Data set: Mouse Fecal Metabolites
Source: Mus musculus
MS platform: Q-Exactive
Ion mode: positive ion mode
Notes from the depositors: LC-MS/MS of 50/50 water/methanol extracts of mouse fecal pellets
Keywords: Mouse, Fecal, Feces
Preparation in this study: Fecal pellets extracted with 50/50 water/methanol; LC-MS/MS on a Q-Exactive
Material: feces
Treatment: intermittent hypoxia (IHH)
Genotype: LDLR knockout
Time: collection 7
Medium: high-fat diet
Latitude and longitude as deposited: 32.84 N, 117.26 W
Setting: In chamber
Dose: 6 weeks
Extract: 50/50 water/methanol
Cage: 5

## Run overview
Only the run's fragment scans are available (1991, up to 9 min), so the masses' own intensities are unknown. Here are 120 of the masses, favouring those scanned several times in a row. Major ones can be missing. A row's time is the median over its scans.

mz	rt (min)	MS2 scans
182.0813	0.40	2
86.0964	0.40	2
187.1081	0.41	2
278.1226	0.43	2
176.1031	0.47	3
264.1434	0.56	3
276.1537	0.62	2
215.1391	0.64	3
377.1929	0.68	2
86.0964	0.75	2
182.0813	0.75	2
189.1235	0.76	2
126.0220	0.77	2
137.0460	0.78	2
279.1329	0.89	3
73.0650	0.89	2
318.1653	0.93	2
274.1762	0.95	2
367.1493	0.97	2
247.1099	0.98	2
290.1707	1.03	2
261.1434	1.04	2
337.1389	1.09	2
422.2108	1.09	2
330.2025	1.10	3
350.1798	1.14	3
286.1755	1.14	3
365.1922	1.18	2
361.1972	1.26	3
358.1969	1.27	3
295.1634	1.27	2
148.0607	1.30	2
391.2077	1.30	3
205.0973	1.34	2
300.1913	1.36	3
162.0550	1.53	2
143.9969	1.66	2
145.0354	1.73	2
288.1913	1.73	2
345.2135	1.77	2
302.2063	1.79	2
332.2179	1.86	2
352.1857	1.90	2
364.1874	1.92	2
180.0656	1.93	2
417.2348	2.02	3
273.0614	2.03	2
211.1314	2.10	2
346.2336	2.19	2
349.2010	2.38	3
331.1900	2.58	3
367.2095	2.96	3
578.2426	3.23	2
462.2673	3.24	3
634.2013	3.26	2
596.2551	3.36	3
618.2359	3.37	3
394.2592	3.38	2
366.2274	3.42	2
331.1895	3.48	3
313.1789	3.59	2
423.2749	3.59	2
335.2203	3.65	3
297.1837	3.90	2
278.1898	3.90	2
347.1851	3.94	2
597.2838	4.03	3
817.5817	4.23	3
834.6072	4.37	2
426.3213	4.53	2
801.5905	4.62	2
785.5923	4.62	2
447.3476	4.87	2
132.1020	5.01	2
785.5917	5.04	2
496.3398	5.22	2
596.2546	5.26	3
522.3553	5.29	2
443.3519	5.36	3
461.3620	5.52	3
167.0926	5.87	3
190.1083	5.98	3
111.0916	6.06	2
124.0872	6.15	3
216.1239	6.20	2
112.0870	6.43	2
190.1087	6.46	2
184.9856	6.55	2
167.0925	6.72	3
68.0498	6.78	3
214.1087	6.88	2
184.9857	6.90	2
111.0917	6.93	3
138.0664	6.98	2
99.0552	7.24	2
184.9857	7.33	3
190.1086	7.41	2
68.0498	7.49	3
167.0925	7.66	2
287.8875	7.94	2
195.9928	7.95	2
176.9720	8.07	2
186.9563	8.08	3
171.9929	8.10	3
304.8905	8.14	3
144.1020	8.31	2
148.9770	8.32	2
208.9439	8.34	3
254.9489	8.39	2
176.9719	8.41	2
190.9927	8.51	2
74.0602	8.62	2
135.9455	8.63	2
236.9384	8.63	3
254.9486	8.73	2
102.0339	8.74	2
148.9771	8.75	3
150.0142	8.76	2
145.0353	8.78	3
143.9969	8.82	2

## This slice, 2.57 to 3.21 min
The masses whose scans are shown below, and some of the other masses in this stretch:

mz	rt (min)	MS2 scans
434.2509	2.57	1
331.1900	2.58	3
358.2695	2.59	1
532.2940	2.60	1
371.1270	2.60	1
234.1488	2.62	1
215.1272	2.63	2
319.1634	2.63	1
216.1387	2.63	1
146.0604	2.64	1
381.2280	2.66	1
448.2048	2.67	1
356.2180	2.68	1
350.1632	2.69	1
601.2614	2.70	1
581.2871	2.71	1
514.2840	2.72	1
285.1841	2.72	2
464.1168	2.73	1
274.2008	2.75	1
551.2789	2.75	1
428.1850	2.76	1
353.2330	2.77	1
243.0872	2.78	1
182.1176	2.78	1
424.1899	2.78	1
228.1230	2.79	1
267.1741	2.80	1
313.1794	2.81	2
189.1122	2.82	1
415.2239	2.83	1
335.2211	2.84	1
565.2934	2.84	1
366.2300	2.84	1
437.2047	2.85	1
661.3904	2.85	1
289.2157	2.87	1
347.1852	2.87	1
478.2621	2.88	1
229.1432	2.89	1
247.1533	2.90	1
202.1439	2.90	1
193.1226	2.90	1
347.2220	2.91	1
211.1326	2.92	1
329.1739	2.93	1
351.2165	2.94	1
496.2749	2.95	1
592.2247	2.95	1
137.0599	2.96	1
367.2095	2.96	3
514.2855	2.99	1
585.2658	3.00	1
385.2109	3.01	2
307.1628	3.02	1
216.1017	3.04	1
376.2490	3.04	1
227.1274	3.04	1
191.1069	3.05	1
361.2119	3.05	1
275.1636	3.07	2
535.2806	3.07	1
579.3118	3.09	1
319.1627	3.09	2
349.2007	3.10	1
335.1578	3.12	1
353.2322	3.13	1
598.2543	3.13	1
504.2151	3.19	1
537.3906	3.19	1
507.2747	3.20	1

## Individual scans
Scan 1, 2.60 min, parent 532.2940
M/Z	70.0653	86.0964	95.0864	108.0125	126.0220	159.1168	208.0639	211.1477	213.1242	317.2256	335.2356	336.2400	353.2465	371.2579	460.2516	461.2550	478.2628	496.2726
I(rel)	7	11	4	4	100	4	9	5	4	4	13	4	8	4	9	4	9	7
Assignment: Likely formula C26H45NO8S ([M+H]+, ion C26H46NO8S+). Estimated probability 0.92.
Structure candidates for C26H45NO8S [M+H]+, most likely first:
  4% CC(CCC(=O)NCCS(=O)(=O)O)C1CCC2(O)C3C(O)CC4CC(O)CC(O)C4(C)C3CCC12C
  3% CC(CCC(=O)NCCS(=O)(=O)O)C1CCC2C3C(O)C(O)C4CC(O)CCC4(C)C3CC(O)C12C (in silico)
  3% CC(CCC(=O)NCCS(=O)(=O)O)C1C(O)CC2C3C(O)C(O)C4CC(O)CCC4(C)C3CCC21C (in silico)
  90% other
Peak assignments:
  70.0653: C4H8N+
  86.0964: C5H12N+
  95.0864: C7H11+
  108.0125: C2H6NO2S+
  126.0220: C2H8NO3S+
  159.1168: C12H15+
  208.0639: C7H14NO4S+
  211.1477: C16H19+
  335.2356: C24H31O+
  353.2465: C24H33O2+
  460.2516: C26H38NO4S+
  478.2628: C26H40NO5S+ (loss of 3 H2O)
  496.2726: C26H42NO6S+ (loss of 2 H2O)

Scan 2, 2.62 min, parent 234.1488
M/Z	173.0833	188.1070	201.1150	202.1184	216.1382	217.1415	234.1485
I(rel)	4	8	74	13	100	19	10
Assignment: The ion is C14H20NO2+. Estimated probability 1.00. Likely class: Indoles and derivatives.
Peak assignments:
  188.1070: C12H14NO+ (loss of C2H6O)
  201.1150: C13H15NO+•
  216.1382: C14H18NO+ (loss of H2O)
  234.1485: precursor

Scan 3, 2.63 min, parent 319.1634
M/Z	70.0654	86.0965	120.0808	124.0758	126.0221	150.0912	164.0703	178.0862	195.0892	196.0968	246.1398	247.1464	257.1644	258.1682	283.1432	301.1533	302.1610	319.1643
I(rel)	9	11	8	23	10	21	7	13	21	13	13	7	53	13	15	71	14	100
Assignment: Likely formula C17H22N2O4 ([M+H]+, ion C17H23N2O4+). Estimated probability 0.91.
Peak assignments:
  70.0654: C4H8N+
  86.0965: C5H12N+
  120.0808: C8H10N+
  124.0758: C7H10NO+
  150.0912: C9H12NO+
  164.0703: C9H10NO2+
  178.0862: C10H12NO2+
  195.0892: C10H13NO3+•
  196.0968: C10H14NO3+
  257.1644: C16H21N2O+ (loss of CH2O3)
  283.1432: C17H19N2O2+ (loss of 2 H2O)
  301.1533: C17H21N2O3+ (loss of H2O)
  302.1610: C17H22N2O3+•
  319.1643: precursor

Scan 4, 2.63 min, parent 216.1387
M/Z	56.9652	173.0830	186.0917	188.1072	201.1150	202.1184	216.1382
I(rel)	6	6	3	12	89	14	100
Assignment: Likely formula C14H17NO ([M+H]+, ion C14H18NO+). Estimated probability 0.90.
Structure candidates for C14H17NO [M+H]+, most likely first:
  6% 6-methoxy-4a-methyl-1,2,3,4-tetrahydrocarbazole, COc1ccc2c(c1)C1(C)CCCCC1=N2
  5% 7-methoxy-9-methyl-1,2,3,4-tetrahydrocarbazole, COc1ccc2c3c(n(C)c2c1)CCCC3
  5% 8-methoxy-5-methyl-2,3,4,9-tetrahydro-1H-carbazole, COc1ccc(C)c2c3c([nH]c12)CCCC3
  4% COc1cc2c3c(c1)c(C)c(C)n3CCC2
  4% 8-methoxy-9-methyl-1,2,3,4-tetrahydrocarbazole, COc1cccc2c3c(n(C)c12)CCCC3
  76% other
Peak assignments:
  188.1072: C12H14NO+ (loss of C2H4)
  201.1150: C13H15NO+•
  216.1382: precursor

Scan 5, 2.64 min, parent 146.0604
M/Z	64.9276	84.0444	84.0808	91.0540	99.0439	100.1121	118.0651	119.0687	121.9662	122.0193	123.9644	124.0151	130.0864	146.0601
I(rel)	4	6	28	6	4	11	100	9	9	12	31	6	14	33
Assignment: The ion is C9H8NO+. Estimated probability 1.00. Likely class: Indoles and derivatives.
Peak assignments:
  91.0540: C7H7+ (loss of C2HNO)
  118.0651: C8H8N+ (loss of CO)
  146.0601: precursor

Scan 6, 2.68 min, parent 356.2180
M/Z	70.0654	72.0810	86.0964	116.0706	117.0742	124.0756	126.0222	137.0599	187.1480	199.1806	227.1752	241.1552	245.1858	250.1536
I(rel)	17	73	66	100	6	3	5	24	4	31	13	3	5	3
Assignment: Likely formula C17H29N3O5 ([M+H]+, ion C17H30N3O5+). Estimated probability 0.97. Likely class: Carboxylic acids and derivatives.
Structure candidates for C17H29N3O5 [M+H]+, most likely first:
  6% CC(C)CC(NC=O)C(=O)NC(C(=O)N1CCCC1C(=O)O)C(C)C (in silico)
  4% CCC(C)C(NC=O)C(=O)NC(C(=O)N1CCCC1C(=O)O)C(C)C (in silico)
  90% other
Peak assignments:
  70.0654: C4H8N+
  72.0810: C4H10N+
  86.0964: C5H12N+
  116.0706: C5H10NO2+
  137.0599: C8H9O2+
  199.1806: C11H23N2O+
  227.1752: C12H23N2O2+
  245.1858: C12H25N2O3+

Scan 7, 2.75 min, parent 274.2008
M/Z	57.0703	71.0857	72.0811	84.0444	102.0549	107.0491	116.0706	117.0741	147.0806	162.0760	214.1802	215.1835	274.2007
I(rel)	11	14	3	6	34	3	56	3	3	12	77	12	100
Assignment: Likely formula C14H27NO4 ([M+H]+, ion C14H28NO4+). Estimated probability 0.89.
Peak assignments:
  57.0703: C4H9+
  71.0857: C5H11+
  72.0811: C4H10N+
  84.0444: C4H6NO+
  102.0549: C4H8NO2+
  116.0706: C5H10NO2+
  162.0760: C6H12NO4+
  214.1802: C12H24NO2+ (loss of C2H4O2)
  274.2007: precursor

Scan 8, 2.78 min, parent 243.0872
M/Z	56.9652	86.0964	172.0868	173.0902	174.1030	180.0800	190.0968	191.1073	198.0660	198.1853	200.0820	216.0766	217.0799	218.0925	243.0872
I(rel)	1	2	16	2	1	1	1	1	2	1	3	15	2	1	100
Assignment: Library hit: lumichrome; C12H10N4O2; [M+H]+; c1c(C)c(C)cc2nc3[nH]c(=O)[nH]c(=O)c3nc12. Regioisomers cannot be ruled out by MS2. Class: Pteridines and derivatives.
Peak assignments:
  172.0868: C10H10N3+ (loss of C2HNO2)
  198.0660: C11H8N3O+ (loss of CH3NO)
  200.0820: C11H10N3O+ (loss of HNCO)
  216.0766: C11H10N3O2+ (loss of HCN)
  243.0872: precursor

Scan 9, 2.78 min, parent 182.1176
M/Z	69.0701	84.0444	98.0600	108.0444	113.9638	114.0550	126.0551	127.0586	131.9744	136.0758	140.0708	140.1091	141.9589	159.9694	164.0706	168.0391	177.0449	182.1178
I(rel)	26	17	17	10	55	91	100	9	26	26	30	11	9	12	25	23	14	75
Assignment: Likely formula C10H15NO2 ([M+H]+, ion C10H16NO2+). Estimated probability 0.90.
Peak assignments:
  69.0701: C5H9+
  84.0444: C4H6NO+ (loss of C6H10O)
  98.0600: C5H8NO+ (loss of C5H8O)
  108.0444: C6H6NO+ (loss of C4H10O)
  114.0550: C5H8NO2+ (loss of C5H8)
  126.0551: C6H8NO2+ (loss of C4H8)
  136.0758: C8H10NO+ (loss of C2H6O)
  140.0708: C7H10NO2+ (loss of C3H6)
  182.1178: precursor

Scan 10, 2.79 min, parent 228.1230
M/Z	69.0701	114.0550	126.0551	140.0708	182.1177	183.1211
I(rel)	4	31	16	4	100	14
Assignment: Likely formula C11H17NO4 ([M+H]+, ion C11H18NO4+). Estimated probability 0.99. Likely class: Carboxylic acids and derivatives.
Structure candidates for C11H17NO4 [M+H]+, most likely first:
  15% 2-(2,6-dioxopiperidin-1-yl)-4-methylpentanoic acid, CC(C)CC(C(=O)O)N1C(=O)CCCC1=O
  14% 2-(2,6-dioxopiperidin-1-yl)-3-methylpentanoic acid, CCC(C)C(C(=O)O)N1C(=O)CCCC1=O
  8% 2-(2,6-dioxopiperidin-1-yl)hexanoic acid, CCCCC(C(=O)O)N1C(=O)CCCC1=O
  63% other
Peak assignments:
  69.0701: C5H9+
  114.0550: C5H8NO2+
  126.0551: C6H8NO2+
  182.1177: C10H16NO2+ (loss of CH2O2)

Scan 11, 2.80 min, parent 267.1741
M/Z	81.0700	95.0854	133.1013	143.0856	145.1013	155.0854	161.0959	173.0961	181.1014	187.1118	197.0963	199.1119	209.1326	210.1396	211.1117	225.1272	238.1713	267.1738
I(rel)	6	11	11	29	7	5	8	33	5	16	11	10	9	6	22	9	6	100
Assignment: The ion is C19H23O+. Estimated probability 0.99.
Peak assignments:
  81.0700: C6H9+
  95.0854: C7H11+
  133.1013: C10H13+
  143.0856: C11H11+
  145.1013: C11H13+
  155.0854: C12H11+
  161.0959: C11H13O+
  173.0961: C12H13O+ (loss of C7H10)
  181.1014: C14H13+ (loss of C5H10O)
  187.1118: C13H15O+ (loss of C6H8)
  197.0963: C14H13O+ (loss of C5H10)
  199.1119: C14H15O+ (loss of C5H8)
  209.1326: C16H17+ (loss of C3H6O)
  210.1396: C16H18+•
  211.1117: C15H15O+ (loss of C4H8)
  225.1272: C16H17O+ (loss of C3H6)
  238.1713: C18H22+•
  267.1738: precursor

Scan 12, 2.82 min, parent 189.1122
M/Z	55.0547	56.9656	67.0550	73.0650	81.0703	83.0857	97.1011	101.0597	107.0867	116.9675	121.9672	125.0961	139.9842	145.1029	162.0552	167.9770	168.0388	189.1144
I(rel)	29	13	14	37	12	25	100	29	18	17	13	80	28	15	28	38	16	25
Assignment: The ion is C9H17O4+. Estimated probability 1.00.
Peak assignments:
  55.0547: C4H7+
  67.0550: C5H7+
  73.0650: C4H9O+
  81.0703: C6H9+
  83.0857: C6H11+
  97.1011: C7H13+ (loss of C2H4O4)
  101.0597: C5H9O2+ (loss of C4H8O2)
  107.0867: C8H11+
  125.0961: C8H13O+ (loss of CH2O2 + H2O)

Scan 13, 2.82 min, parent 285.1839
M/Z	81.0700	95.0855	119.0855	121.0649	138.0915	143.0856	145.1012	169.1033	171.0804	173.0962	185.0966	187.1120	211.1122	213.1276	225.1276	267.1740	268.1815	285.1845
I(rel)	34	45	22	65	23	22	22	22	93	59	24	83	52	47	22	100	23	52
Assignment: Level 4: C19H25O2+.
Peak assignments:
  81.0700: C6H9+
  95.0855: C7H11+
  119.0855: C9H11+
  121.0649: C8H9O+
  143.0856: C11H11+
  145.1012: C11H13+
  171.0804: C12H11O+
  173.0962: C12H13O+
  185.0966: C13H13O+
  187.1120: C13H15O+ (loss of C6H10O)
  211.1122: C15H15O+ (loss of C4H10O)
  213.1276: C15H17O+ (loss of C4H8O)
  225.1276: C16H17O+ (loss of C3H8O)
  267.1740: C19H23O+ (loss of H2O)
  268.1815: C19H24O+•
  285.1845: precursor

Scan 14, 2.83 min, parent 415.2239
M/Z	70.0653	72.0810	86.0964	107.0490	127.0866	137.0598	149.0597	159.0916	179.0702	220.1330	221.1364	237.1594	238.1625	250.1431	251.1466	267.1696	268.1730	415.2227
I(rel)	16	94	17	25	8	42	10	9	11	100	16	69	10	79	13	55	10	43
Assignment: Likely formula C23H30N2O5 ([M+H]+, ion C23H31N2O5+). Estimated probability 0.99. Likely class: Phenols.
Structure candidates for C23H30N2O5 [M+H]+, most likely first:
  21% COc1cc(CCC(=O)NCCCCNC(=O)CCc2ccc(O)cc2)ccc1O (in silico)
  79% other
Peak assignments:
  70.0653: C4H8N+
  72.0810: C4H10N+
  86.0964: C5H12N+
  107.0490: C7H7O+
  127.0866: C6H11N2O+
  137.0598: C8H9O2+
  149.0597: C9H9O2+
  159.0916: C10H11N2+
  179.0702: C10H11O3+
  220.1330: C13H18NO2+
  237.1594: C13H21N2O2+
  250.1431: C14H20NO3+
  267.1696: C14H23N2O3+
  415.2227: precursor

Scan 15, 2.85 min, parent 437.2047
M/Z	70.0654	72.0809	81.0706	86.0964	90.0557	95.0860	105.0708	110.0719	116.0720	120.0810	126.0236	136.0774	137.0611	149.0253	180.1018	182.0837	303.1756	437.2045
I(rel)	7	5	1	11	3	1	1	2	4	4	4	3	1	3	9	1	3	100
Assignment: Comes out with scan 14, and the two masses fit one molecule, C23H30N2O5, as [M+H]+ there and [M+Na]+ here. That would make the ion C23H30N2NaO5+.
Peak assignments:
  70.0654: C4H8N+
  72.0809: C4H10N+
  81.0706: C6H9+
  86.0964: C5H12N+
  90.0557: C3H8NO2+
  95.0860: C7H11+
  105.0708: C8H9+
  120.0810: C8H10N+
  180.1018: C10H14NO2+
  303.1756: C22H23O+
  437.2045: precursor

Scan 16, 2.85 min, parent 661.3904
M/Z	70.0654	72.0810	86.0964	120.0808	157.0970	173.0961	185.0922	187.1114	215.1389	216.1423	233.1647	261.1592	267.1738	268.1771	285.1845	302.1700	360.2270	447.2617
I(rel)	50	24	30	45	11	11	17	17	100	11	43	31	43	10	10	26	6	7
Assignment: Likely formula C33H52N6O8 ([M+H]+, ion C33H53N6O8+). Estimated probability 0.98. Likely class: Polypeptides.
Structure candidates for C33H52N6O8 [M+H]+, most likely first:
  14% CC(C)CC(NC(=O)C(N)Cc1ccccc1)C(=O)NC(C(=O)NC(CO)C(=O)N1CCCC1C(=O)NC(C(=O)O)C(C)C)C(C)C (in silico)
  86% other
Peak assignments:
  70.0654: C4H8N+
  72.0810: C4H10N+
  86.0964: C5H12N+
  120.0808: C8H10N+
  157.0970: C7H13N2O2+
  173.0961: C12H13O+
  185.0922: C8H13N2O3+
  187.1114: C13H15O+
  215.1389: C10H19N2O3+
  233.1647: C14H21N2O+
  261.1592: C15H21N2O2+
  267.1738: C19H23O+
  285.1845: C19H25O2+
  302.1700: C13H24N3O5+
  360.2270: C20H30N3O3+
  447.2617: C23H35N4O5+

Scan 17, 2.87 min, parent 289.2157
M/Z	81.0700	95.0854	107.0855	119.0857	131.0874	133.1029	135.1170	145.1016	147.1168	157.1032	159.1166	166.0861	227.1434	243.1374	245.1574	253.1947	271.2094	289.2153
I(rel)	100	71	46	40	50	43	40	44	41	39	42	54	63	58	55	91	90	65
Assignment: The ion is C19H29O2+. Estimated probability 1.00. Likely class: Steroids and steroid derivatives.
Structure candidates, most likely first:
  43% Dehydroepiandrosterone, CC12CCC3C(CC=C4CC(O)CCC43C)C1CCC2=O as [M+H]+
  11% CC12CCC3C(CCC4=CCC(O)CC43C)C1CCC2=O as [M+H]+
  6% beta-AET, CC12CCC(O)CC1=CC(O)C1C2CCC2(C)C(O)CCC12 as [M+H-H2O]+
  40% other
Peak assignments:
  81.0700: C6H9+
  95.0854: C7H11+
  107.0855: C8H11+
  119.0857: C9H11+
  135.1170: C10H15+
  145.1016: C11H13+
  147.1168: C11H15+
  159.1166: C12H15+
  227.1434: C16H19O+
  253.1947: C19H25+ (loss of 2 H2O)
  289.2153: precursor

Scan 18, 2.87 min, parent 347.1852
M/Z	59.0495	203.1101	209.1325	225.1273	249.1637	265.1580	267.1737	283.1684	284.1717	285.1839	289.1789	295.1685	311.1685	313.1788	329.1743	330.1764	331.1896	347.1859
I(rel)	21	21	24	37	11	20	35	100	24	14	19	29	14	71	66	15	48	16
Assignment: The ion is C20H27O5+. Estimated probability 1.00.
Peak assignments:
  59.0495: C3H7O+
  209.1325: C16H17+
  225.1273: C16H17O+
  249.1637: C19H21+
  265.1580: C19H21O+
  267.1737: C19H23O+ (loss of CH4O4)
  283.1684: C19H23O2+ (loss of CH2O2 + H2O)
  285.1839: C19H25O2+ (loss of CH2O3)
  289.1789: C18H25O3+ (loss of C2H2O2)
  329.1743: C20H25O4+ (loss of H2O)
  347.1859: precursor

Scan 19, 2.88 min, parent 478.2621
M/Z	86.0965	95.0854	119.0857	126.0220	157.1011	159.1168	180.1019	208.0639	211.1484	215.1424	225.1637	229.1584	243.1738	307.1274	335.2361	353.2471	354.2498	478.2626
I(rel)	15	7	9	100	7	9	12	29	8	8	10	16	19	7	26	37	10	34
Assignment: The ion is C26H40NO5S+. May be an in-source fragment. Estimated probability 0.99.
Peak assignments:
  86.0965: C5H12N+
  95.0854: C7H11+
  119.0857: C9H11+
  126.0220: C2H8NO3S+
  157.1011: C12H13+
  159.1168: C12H15+
  180.1019: C10H14NO2+
  208.0639: C7H14NO4S+
  211.1484: C16H19+
  215.1424: C15H19O+
  225.1637: C17H21+
  229.1584: C16H21O+
  243.1738: C17H23O+
  335.2361: C24H31O+
  353.2471: C24H33O2+
  478.2626: precursor

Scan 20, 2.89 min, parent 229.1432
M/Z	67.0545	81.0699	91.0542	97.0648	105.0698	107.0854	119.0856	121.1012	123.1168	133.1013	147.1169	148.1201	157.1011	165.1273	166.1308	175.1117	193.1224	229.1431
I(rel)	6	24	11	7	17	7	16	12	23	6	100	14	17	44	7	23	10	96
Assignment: The ion is C12H21O4+. Estimated probability 1.00.
Peak assignments:
  67.0545: C5H7+
  81.0699: C6H9+
  91.0542: C7H7+
  97.0648: C6H9O+
  105.0698: C8H9+
  107.0854: C8H11+
  119.0856: C9H11+
  121.1012: C9H13+
  123.1168: C9H15+
  133.1013: C10H13+
  147.1169: C11H15+
  157.1011: C12H13+
  165.1273: C11H17O+ (loss of CH2O2 + H2O)
  175.1117: C12H15O+ (loss of 3 H2O)
  193.1224: C12H17O2+ (loss of 2 H2O)
  229.1431: precursor

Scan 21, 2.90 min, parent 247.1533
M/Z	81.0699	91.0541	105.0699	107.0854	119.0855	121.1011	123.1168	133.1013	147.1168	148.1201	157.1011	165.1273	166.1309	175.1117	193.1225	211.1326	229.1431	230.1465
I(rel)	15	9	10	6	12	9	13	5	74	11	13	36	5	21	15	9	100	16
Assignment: Likely formula C12H22O5 ([M+H]+, ion C12H23O5+). Estimated probability 0.99.
Structure candidates for C12H22O5 [M+H]+, most likely first:
  43% 3-hydroxydodecanedioic acid, O=C(O)CCCCCCCCC(O)CC(=O)O
  8% 6-hydroxydodecanedioic acid, O=C(O)CCCCCC(O)CCCCC(=O)O
  5% 5-hydroxydodecanedioic acid, O=C(O)CCCCCCC(O)CCCC(=O)O
  44% other
Peak assignments:
  81.0699: C6H9+
  91.0541: C7H7+
  105.0699: C8H9+
  107.0854: C8H11+
  119.0855: C9H11+
  121.1011: C9H13+
  123.1168: C9H15+
  133.1013: C10H13+
  147.1168: C11H15+
  157.1011: C12H13+
  165.1273: C11H17O+
  175.1117: C12H15O+
  193.1225: C12H17O2+ (loss of 3 H2O)
  211.1326: C12H19O3+ (loss of 2 H2O)
  229.1431: C12H21O4+ (loss of H2O)

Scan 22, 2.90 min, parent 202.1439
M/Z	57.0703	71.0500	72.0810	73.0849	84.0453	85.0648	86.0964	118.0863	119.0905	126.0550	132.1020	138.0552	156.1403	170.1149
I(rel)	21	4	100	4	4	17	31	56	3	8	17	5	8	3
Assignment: Likely formula C10H19NO3 ([M+H]+, ion C10H20NO3+). Estimated probability 0.97. Likely class: Carboxylic acids and derivatives.
Peak assignments:
  57.0703: C4H9+
  72.0810: C4H10N+
  85.0648: C5H9O+
  86.0964: C5H12N+
  118.0863: C5H12NO2+ (loss of C5H8O)
  132.1020: C6H14NO2+ (loss of C4H6O)

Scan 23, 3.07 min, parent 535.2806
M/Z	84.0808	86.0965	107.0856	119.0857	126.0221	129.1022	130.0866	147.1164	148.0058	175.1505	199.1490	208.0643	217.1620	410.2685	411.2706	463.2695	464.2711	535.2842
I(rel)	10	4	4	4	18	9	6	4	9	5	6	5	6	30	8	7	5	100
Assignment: Low-mass fragments fit 147.1164 C11H15+, 119.0857 C9H11+, 107.0856 C8H11+, 86.0965 C5H12N+, 84.0808 C5H10N+. Possible markers: 84.0808 (lysine or pipecolate immonium). No confident formula. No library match.

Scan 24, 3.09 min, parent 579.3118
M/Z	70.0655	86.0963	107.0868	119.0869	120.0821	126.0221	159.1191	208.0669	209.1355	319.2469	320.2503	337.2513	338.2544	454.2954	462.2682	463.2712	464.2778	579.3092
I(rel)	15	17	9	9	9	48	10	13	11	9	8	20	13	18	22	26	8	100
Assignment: Best ion formula, uncertain: C30H47N2O7S+. Estimated probability 0.59.
Peak assignments:
  70.0655: C4H8N+
  86.0963: C5H12N+
  126.0221: C2H8NO3S+
  159.1191: C9H19S+
  208.0669: C10H12N2OS+•
  209.1355: C13H21S+
  338.2544: C16H36NO6+
  462.2682: C26H40NO4S+
  464.2778: C29H38NO4+
  579.3092: precursor

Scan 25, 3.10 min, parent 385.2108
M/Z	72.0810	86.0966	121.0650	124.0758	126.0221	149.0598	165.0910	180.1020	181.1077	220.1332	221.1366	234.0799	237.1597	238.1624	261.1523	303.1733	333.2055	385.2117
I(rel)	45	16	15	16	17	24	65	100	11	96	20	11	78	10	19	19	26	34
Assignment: Best ion formula, uncertain: C22H29N2O4+. Estimated probability 0.78.
Peak assignments:
  72.0810: C4H10N+
  86.0966: C5H12N+
  121.0650: C8H9O+
  124.0758: C7H10NO+
  149.0598: C9H9O2+
  165.0910: C10H13O2+
  180.1020: C10H14NO2+
  220.1332: C13H18NO2+
  237.1597: C13H21N2O2+
  261.1523: C19H19N+•
  385.2117: precursor

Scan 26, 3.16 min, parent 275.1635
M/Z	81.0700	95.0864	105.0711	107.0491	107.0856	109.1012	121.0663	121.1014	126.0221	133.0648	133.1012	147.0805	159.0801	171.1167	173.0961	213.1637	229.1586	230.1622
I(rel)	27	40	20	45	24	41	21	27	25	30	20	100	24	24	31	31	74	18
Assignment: Mass differences fit CH2O2 to 229.1586. Candidate ion formulas, none certain: C17H23O3+ 0.89. If C17H23O3+: fragment formulas: 229.1586 C16H21O+, 213.1637 C16H21+, 173.0961 C12H13O+, 171.1167 C13H15+, 159.0801 C11H11O+, 147.0805 C10H11O+, 133.1012 C10H13+, 133.0648 C9H9O+, 121.1014 C9H13+, 109.1012 C8H13+, 107.0856 C8H11+, 107.0491 C7H7O+, 95.0864 C7H11+, 81.0700 C6H9+. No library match. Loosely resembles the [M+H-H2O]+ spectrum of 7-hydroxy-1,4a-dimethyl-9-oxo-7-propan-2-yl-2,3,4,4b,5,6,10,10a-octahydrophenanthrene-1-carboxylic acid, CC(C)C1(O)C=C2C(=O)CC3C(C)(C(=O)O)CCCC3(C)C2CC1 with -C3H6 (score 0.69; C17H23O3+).

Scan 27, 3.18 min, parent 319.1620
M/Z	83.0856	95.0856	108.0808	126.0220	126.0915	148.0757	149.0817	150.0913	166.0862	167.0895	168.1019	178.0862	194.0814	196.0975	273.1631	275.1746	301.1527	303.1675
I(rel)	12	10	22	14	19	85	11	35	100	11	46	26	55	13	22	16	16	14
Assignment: Likely formula C17H22N2O4 ([M+H]+, ion C17H23N2O4+). Estimated probability 0.80.
Peak assignments:
  83.0856: C6H11+
  95.0856: C7H11+
  108.0808: C7H10N+
  126.0915: C7H12NO+
  148.0757: C9H10NO+
  150.0913: C9H12NO+
  166.0862: C9H12NO2+
  168.1019: C9H14NO2+
  178.0862: C10H12NO2+
  194.0814: C10H12NO3+
  196.0975: C10H14NO3+
  275.1746: C16H23N2O2+ (loss of CO2)
  301.1527: C17H21N2O3+ (loss of H2O)

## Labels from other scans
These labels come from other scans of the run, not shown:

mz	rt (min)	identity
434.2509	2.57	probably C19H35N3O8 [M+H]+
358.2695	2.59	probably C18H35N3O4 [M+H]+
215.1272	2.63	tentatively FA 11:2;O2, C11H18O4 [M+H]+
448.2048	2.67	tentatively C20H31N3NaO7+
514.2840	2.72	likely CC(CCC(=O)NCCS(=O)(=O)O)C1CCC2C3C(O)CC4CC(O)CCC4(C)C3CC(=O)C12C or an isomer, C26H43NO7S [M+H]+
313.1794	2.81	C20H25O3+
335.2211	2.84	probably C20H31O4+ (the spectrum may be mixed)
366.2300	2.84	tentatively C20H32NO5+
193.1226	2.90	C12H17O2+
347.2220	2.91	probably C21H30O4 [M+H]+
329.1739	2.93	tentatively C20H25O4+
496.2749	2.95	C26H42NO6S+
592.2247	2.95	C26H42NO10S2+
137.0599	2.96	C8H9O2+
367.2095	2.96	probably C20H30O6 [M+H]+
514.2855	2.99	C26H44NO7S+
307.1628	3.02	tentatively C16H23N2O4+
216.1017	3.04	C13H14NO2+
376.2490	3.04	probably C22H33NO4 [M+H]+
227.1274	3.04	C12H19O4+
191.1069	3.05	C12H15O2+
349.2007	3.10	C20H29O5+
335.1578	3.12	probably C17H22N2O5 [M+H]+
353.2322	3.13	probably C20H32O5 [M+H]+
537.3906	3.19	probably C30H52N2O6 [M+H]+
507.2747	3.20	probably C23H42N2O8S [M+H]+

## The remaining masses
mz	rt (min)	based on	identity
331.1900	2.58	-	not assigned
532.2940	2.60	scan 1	probably C26H45NO8S [M+H]+
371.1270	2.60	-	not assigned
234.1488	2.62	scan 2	C14H20NO2+
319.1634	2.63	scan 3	probably C17H22N2O4 [M+H]+
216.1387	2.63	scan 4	probably C14H17NO [M+H]+
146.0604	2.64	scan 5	C9H8NO+
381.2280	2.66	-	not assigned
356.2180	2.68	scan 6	probably C17H29N3O5 [M+H]+
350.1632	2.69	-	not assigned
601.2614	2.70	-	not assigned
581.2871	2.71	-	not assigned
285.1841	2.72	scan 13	C19H25O2+
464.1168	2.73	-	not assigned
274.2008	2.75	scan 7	probably C14H27NO4 [M+H]+
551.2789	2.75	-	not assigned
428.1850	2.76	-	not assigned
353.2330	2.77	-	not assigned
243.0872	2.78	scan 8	putatively lumichrome, C12H10N4O2 [M+H]+
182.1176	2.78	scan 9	probably C10H15NO2 [M+H]+
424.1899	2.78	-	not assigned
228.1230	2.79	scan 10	probably C11H17NO4 [M+H]+
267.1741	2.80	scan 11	C19H23O+
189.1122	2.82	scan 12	C9H17O4+
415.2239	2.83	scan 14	probably C23H30N2O5 [M+H]+
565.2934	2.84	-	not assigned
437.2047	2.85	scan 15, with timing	probably [M+Na]+ of the molecule that gives 415.2239 (C23H30N2O5)
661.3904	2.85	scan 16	probably C33H52N6O8 [M+H]+
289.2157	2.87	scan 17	C19H29O2+
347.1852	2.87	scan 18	C20H27O5+
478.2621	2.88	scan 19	C26H40NO5S+
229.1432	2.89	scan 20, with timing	probably [M+H-H2O]+ of the molecule that gives 247.1533 (C12H22O5)
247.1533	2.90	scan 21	probably C12H22O5 [M+H]+
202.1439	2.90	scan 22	probably C10H19NO3 [M+H]+
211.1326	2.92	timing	probably [M+H-2H2O]+ of the molecule that gives 247.1533 (C12H22O5)
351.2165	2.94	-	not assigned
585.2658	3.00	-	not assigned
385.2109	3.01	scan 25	tentatively C22H29N2O4+
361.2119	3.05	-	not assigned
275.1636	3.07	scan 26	not assigned
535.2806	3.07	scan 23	not assigned
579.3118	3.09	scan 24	tentatively C30H47N2O7S+
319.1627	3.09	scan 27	probably C17H22N2O4 [M+H]+
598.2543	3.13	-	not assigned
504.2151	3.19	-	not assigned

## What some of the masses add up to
- At 2.83 min, 2 masses probably come from one molecule, C23H30N2O5: 415.2239 [M+H]+ and 437.2047 [M+Na]+.
- At 2.90 min, 3 masses probably come from one molecule, C12H22O5: 247.1533 [M+H]+, 229.1432 [M+H-H2O]+ and 211.1326 [M+H-2H2O]+.